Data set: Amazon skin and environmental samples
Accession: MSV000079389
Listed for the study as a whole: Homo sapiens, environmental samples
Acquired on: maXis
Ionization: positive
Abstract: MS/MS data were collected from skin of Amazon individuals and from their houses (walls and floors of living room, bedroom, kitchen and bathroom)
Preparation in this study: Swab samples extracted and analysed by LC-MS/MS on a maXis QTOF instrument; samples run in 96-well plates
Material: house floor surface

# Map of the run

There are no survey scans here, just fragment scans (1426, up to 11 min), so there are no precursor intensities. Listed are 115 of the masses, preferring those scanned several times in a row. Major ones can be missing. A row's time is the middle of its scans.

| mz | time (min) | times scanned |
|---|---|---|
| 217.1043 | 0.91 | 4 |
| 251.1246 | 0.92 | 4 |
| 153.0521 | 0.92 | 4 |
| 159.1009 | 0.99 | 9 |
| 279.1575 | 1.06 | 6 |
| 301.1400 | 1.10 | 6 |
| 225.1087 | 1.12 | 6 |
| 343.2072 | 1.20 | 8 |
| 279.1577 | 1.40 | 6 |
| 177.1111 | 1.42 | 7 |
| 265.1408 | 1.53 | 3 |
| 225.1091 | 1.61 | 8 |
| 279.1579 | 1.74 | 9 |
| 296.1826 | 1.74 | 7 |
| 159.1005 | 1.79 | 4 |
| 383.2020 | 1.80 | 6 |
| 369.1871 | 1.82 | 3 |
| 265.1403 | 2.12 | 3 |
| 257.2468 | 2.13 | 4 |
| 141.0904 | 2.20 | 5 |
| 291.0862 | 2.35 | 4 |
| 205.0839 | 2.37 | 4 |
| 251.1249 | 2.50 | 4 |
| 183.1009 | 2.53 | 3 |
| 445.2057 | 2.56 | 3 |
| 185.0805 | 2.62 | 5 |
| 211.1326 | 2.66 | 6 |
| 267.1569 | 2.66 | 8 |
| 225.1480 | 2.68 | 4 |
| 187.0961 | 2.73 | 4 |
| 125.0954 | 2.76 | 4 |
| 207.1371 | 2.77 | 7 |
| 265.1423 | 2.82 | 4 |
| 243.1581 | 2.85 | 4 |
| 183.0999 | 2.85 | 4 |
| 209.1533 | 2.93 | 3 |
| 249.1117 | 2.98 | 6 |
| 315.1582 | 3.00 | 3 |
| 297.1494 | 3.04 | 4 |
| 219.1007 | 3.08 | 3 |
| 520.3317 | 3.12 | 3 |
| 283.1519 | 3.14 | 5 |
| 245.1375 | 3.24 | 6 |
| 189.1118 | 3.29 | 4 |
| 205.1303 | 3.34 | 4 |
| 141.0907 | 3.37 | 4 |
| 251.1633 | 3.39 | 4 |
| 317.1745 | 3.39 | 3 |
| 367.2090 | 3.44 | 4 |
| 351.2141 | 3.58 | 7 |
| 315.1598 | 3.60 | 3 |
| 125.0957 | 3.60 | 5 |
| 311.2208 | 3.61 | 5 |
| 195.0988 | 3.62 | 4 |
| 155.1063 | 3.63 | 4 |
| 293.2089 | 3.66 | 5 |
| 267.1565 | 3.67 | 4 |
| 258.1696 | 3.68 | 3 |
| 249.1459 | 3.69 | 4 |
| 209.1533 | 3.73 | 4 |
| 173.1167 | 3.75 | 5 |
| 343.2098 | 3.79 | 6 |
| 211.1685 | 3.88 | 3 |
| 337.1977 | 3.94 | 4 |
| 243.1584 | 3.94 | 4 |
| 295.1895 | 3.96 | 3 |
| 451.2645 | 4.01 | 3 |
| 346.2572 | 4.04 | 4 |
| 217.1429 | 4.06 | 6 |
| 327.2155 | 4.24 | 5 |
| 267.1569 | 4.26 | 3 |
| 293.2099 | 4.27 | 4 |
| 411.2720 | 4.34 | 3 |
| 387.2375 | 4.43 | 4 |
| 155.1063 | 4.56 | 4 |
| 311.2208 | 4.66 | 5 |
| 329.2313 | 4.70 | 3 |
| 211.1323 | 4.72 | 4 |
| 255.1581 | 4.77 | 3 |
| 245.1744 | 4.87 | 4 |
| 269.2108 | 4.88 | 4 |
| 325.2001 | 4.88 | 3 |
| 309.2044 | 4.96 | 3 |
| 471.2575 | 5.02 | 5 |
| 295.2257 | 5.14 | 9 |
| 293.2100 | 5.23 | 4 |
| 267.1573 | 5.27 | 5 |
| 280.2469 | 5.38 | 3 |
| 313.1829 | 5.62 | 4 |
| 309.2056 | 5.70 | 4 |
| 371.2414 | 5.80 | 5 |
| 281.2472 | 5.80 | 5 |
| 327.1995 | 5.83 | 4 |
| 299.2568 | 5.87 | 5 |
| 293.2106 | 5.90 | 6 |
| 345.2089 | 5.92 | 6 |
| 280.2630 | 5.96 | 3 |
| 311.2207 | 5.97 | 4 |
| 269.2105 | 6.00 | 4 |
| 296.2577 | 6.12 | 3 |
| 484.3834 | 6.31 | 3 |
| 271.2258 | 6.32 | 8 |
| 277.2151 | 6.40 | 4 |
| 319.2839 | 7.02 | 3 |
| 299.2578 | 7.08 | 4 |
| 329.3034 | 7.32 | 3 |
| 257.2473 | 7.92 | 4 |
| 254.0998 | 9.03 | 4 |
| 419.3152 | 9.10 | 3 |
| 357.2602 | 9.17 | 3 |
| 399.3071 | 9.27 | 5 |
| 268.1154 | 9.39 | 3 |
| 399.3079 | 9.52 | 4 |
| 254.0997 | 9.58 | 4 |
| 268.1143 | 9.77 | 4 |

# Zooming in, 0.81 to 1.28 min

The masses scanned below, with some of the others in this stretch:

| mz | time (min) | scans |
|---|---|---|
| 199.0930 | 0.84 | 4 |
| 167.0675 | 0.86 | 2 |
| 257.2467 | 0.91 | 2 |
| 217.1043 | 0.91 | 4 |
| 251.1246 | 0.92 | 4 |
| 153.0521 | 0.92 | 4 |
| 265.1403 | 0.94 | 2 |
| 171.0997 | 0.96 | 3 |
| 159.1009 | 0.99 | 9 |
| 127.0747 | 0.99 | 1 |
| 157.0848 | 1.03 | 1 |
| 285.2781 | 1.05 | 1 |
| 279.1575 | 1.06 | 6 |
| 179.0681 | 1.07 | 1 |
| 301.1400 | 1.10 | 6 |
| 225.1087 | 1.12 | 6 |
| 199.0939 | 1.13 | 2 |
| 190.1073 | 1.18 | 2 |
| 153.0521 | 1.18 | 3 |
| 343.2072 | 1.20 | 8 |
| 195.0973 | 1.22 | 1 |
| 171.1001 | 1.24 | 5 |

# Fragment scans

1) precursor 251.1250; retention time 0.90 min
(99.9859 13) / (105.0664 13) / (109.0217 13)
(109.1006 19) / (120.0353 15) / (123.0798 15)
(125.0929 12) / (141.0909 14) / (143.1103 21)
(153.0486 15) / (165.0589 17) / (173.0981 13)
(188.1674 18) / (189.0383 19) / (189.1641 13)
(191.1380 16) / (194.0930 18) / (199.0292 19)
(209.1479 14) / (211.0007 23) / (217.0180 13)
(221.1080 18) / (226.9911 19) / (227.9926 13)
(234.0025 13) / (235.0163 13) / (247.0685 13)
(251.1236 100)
Ion formula probably C12H20NaO4+. A better scan would help confirm this. Some main peaks are unassigned, so the spectrum may be mixed.

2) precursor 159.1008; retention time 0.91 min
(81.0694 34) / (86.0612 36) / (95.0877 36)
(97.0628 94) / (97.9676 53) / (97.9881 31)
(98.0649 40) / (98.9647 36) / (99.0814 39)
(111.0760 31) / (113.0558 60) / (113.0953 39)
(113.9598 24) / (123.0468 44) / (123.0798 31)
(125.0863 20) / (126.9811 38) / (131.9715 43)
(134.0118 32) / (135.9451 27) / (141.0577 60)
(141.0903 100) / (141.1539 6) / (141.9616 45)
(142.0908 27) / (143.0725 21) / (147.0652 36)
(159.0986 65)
Precursor loses H2O to 141.0903, 2 H2O to 123.0798, CH2O2 to 113.0953. Low-mass fragments fit 99.0814 C6H11O+, 81.0694 C6H9+.

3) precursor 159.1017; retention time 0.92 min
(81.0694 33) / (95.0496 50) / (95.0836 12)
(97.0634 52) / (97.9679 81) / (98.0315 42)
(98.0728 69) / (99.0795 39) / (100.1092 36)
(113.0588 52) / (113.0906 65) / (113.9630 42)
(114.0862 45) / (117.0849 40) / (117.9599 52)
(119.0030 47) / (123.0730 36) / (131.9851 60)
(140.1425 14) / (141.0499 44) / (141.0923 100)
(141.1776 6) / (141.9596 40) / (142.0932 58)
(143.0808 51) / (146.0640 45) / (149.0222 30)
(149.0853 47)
The ion is C8H15O3+. Some main peaks are unassigned, so the spectrum may be mixed.

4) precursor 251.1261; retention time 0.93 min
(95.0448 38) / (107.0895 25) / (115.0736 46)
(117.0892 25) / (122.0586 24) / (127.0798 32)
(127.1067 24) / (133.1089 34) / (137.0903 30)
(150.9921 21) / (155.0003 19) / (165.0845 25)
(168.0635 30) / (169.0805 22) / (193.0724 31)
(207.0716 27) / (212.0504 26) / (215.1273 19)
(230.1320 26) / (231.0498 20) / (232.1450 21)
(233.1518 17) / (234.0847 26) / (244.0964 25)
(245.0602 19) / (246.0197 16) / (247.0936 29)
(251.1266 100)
Ion formula probably C12H20NaO4+. A better scan would help confirm this. Some main peaks are unassigned, so the spectrum may be mixed.

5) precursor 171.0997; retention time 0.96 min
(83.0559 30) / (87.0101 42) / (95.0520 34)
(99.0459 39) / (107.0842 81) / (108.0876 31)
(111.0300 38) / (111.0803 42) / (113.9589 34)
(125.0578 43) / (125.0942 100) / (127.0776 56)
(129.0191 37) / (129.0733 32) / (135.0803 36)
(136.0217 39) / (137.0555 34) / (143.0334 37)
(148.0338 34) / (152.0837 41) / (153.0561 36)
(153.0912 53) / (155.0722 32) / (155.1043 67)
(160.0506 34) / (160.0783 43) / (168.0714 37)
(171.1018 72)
Precursor loses CH2O2 to 125.0942, C2H6O to 125.0578, CH2O2 + H2O to 107.0842.

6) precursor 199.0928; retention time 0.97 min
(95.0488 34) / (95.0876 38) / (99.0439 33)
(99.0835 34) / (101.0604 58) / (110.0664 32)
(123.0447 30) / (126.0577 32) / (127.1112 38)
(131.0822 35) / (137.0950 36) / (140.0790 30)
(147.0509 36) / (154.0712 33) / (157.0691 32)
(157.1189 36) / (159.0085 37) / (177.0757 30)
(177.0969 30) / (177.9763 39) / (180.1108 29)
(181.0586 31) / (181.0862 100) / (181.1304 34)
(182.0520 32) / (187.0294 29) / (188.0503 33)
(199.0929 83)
Ion formula probably C8H16NaO4+. Another ion of the same compound would help confirm this. Some main peaks are unassigned, so the spectrum may be mixed.

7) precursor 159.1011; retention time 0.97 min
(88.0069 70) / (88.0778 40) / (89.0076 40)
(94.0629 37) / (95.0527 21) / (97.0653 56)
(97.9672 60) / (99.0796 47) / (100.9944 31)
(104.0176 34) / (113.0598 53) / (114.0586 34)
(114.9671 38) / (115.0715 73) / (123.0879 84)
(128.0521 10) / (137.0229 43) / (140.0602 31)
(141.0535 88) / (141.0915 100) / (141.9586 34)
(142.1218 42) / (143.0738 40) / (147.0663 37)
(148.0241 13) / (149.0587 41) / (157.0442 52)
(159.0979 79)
Precursor loses H2O to 141.0915, C2H6O to 113.0598, C2H4O2 to 99.0796. Low-mass fragments fit 141.0915 C8H13O2+, 97.0653 C6H9O+.

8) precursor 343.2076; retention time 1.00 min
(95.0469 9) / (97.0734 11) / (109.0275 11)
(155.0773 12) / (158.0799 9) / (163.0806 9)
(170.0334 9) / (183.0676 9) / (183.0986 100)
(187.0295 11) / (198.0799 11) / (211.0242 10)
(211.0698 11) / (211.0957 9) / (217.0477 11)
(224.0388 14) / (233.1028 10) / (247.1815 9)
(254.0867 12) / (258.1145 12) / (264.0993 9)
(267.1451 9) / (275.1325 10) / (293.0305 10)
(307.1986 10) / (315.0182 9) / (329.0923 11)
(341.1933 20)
Ion formula probably C16H32NaO6+. A better scan would help confirm this.

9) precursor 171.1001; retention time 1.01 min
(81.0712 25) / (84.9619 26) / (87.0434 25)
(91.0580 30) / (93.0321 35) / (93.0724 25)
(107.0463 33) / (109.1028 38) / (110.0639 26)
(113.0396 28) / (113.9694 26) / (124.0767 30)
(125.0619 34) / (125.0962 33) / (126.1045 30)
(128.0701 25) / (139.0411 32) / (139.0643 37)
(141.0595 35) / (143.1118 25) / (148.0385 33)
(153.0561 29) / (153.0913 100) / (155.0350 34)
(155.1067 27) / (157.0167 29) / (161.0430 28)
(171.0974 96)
Low-mass fragments fit 124.0767 C7H10NO+, 87.0434 C4H7O2+.

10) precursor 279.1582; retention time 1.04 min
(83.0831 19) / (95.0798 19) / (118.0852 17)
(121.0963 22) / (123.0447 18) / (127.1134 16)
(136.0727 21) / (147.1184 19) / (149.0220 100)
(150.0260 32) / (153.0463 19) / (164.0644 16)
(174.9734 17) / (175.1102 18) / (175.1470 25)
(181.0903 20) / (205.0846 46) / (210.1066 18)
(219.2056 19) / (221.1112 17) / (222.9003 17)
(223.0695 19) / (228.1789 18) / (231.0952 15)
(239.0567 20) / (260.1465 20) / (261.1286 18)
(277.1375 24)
The ion is C16H23O4+. A better scan would help confirm this. Some main peaks are unassigned, so the spectrum may be mixed.

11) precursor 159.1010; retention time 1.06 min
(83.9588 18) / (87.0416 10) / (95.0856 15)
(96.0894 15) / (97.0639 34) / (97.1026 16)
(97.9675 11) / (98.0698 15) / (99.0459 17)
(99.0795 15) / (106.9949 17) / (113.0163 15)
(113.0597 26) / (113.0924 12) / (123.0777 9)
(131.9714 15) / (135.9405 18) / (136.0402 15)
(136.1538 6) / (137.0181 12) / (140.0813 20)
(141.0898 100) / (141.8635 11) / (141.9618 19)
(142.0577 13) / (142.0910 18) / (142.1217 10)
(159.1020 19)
Ion formula probably C8H15O3+.

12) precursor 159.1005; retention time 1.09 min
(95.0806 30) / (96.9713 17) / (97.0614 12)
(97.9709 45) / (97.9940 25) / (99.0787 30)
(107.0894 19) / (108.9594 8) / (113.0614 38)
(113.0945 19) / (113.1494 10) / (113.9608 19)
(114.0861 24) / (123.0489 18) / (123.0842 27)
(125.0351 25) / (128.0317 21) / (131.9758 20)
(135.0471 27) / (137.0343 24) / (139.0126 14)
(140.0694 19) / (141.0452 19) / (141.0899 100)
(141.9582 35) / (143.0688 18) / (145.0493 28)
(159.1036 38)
Precursor loses H2O to 141.0899, CH2O2 to 113.0945, C2H4O2 to 99.0787.

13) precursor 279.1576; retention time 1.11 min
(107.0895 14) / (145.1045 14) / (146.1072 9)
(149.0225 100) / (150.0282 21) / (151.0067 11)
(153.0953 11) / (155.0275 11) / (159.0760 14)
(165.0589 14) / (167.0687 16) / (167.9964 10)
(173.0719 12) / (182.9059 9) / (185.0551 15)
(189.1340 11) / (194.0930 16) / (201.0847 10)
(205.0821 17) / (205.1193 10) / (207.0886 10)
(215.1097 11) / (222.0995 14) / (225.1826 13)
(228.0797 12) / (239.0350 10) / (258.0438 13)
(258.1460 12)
The ion is C16H23O4+. A better scan would help confirm this. Some main peaks are unassigned, so the spectrum may be mixed.

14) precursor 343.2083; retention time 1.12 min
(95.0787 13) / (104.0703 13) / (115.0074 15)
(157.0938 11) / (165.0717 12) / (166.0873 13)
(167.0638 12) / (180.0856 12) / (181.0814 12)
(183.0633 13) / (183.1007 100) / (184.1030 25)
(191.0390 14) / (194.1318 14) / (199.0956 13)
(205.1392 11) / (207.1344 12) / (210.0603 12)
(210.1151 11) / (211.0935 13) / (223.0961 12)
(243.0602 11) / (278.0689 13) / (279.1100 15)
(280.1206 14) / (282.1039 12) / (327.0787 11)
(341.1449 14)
Ion formula probably C16H32NaO6+. A better scan would help confirm this. Some main peaks are unassigned, so the spectrum may be mixed.

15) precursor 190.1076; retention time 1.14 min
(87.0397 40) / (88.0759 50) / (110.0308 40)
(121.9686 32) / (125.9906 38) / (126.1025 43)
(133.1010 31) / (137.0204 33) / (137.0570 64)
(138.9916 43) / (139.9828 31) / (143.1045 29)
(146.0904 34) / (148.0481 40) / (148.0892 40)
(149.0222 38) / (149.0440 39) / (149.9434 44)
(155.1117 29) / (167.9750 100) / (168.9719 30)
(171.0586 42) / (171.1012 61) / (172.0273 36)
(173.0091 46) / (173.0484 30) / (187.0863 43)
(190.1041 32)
Ion formula probably C8H16NO4+. Some main peaks are unassigned, so the spectrum may be mixed.

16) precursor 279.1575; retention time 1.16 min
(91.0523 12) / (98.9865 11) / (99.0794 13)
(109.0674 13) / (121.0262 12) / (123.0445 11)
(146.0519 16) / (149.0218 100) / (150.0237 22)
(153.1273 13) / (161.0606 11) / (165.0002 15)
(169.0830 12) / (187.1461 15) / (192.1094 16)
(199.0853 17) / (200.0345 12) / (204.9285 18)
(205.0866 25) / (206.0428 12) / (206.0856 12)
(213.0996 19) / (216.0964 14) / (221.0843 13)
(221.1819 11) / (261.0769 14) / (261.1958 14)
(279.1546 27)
Ion formula probably C14H24NaO4+. Some main peaks are unassigned, so the spectrum may be mixed.

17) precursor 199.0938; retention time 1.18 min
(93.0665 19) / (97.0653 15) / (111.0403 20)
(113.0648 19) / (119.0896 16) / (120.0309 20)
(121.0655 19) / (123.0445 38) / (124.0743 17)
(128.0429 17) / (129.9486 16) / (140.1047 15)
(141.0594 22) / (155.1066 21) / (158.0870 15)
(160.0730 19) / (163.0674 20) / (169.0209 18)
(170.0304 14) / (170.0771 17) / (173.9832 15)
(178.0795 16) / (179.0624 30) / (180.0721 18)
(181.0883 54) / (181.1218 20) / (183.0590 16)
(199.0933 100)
Low-mass fragments fit 123.0445 C7H7O2+.

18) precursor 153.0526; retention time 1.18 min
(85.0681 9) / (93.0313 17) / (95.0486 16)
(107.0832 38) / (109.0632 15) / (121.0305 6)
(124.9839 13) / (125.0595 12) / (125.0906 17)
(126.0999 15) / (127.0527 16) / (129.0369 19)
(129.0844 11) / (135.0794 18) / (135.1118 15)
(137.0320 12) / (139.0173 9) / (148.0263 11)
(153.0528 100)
Precursor loses CO2 to 109.0632, C2H4O2 to 93.0313.

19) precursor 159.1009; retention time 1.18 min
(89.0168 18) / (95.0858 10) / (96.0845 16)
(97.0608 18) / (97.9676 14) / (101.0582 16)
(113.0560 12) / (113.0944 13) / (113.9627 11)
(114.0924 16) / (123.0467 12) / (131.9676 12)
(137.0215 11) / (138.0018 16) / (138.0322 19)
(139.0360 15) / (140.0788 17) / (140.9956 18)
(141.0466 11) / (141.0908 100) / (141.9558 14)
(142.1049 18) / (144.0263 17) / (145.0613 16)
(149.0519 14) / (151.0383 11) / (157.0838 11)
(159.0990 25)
Ion formula probably C8H15O3+. Some main peaks are unassigned, so the spectrum may be mixed.

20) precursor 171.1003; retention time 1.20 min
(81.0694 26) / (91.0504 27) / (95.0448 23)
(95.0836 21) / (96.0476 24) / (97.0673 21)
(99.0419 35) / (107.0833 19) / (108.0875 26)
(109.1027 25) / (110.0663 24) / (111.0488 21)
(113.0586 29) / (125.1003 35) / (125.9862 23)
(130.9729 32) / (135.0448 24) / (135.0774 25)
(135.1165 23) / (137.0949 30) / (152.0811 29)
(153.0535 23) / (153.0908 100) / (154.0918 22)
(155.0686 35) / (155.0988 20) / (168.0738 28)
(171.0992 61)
Precursor loses CH2O2 + H2O to 107.0833. Low-mass fragments fit 81.0694 C6H9+.

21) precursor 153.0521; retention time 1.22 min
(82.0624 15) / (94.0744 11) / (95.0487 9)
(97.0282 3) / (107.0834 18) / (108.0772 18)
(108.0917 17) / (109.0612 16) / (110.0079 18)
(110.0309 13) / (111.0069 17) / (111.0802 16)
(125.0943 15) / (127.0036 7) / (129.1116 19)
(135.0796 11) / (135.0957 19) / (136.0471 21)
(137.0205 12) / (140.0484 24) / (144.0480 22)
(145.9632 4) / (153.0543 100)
Precursor loses CO2 to 109.0612. Low-mass fragments fit 111.0069 C5H3O3+.

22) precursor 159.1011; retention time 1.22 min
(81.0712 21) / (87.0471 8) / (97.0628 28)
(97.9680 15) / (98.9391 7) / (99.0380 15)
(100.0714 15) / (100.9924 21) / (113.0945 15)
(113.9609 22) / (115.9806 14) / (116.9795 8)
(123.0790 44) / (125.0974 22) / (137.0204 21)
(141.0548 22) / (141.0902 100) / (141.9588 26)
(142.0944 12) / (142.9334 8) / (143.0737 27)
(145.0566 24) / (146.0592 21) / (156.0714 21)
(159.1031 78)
Precursor loses H2O to 141.0902, 2 H2O to 123.0790, CH2O2 to 113.0945.

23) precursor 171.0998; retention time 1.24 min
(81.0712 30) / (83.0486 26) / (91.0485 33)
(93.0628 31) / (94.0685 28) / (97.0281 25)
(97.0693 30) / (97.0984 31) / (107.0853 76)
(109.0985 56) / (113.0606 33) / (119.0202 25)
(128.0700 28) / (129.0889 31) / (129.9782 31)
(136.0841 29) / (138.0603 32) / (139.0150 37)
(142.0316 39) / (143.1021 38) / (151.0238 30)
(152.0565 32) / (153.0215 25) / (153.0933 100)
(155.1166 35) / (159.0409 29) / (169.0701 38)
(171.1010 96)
Precursor loses C2H2O to 129.0889, C2H2O3 to 97.0984. Low-mass fragments fit 113.0606 C6H9O2+, 107.0853 C8H11+.

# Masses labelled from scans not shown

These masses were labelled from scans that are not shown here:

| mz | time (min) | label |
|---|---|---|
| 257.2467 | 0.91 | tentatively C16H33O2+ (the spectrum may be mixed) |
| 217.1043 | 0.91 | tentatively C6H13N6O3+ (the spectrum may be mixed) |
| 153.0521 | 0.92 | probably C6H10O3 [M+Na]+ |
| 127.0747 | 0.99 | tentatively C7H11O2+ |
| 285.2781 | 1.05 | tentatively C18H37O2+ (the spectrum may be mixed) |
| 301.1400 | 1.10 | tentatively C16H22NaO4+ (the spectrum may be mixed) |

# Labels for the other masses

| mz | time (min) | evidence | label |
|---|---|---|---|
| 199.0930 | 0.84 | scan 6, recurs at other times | tentatively C8H16NaO4+ (the spectrum may be mixed) (perhaps background, or a peak's tail) |
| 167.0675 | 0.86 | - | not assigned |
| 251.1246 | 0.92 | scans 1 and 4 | tentatively C12H20NaO4+ (the spectrum may be mixed) |
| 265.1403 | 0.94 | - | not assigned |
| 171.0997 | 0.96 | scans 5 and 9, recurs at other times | not assigned (perhaps background, or a peak's tail) |
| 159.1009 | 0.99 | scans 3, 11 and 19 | probably C8H15O3+ (the spectrum may be mixed) |
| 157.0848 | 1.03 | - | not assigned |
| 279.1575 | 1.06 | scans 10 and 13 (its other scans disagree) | probably C16H23O4+ (the spectrum may be mixed) |
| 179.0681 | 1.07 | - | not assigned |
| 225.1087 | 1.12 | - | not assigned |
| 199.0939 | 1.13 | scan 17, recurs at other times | not assigned (perhaps background, or a peak's tail) |
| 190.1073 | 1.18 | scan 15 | tentatively C8H16NO4+ (the spectrum may be mixed) |
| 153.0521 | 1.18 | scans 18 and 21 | not assigned |
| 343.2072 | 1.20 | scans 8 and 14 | tentatively C16H32NaO6+ |
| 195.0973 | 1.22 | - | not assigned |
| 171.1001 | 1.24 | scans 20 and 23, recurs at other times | not assigned (perhaps background, or a peak's tail) |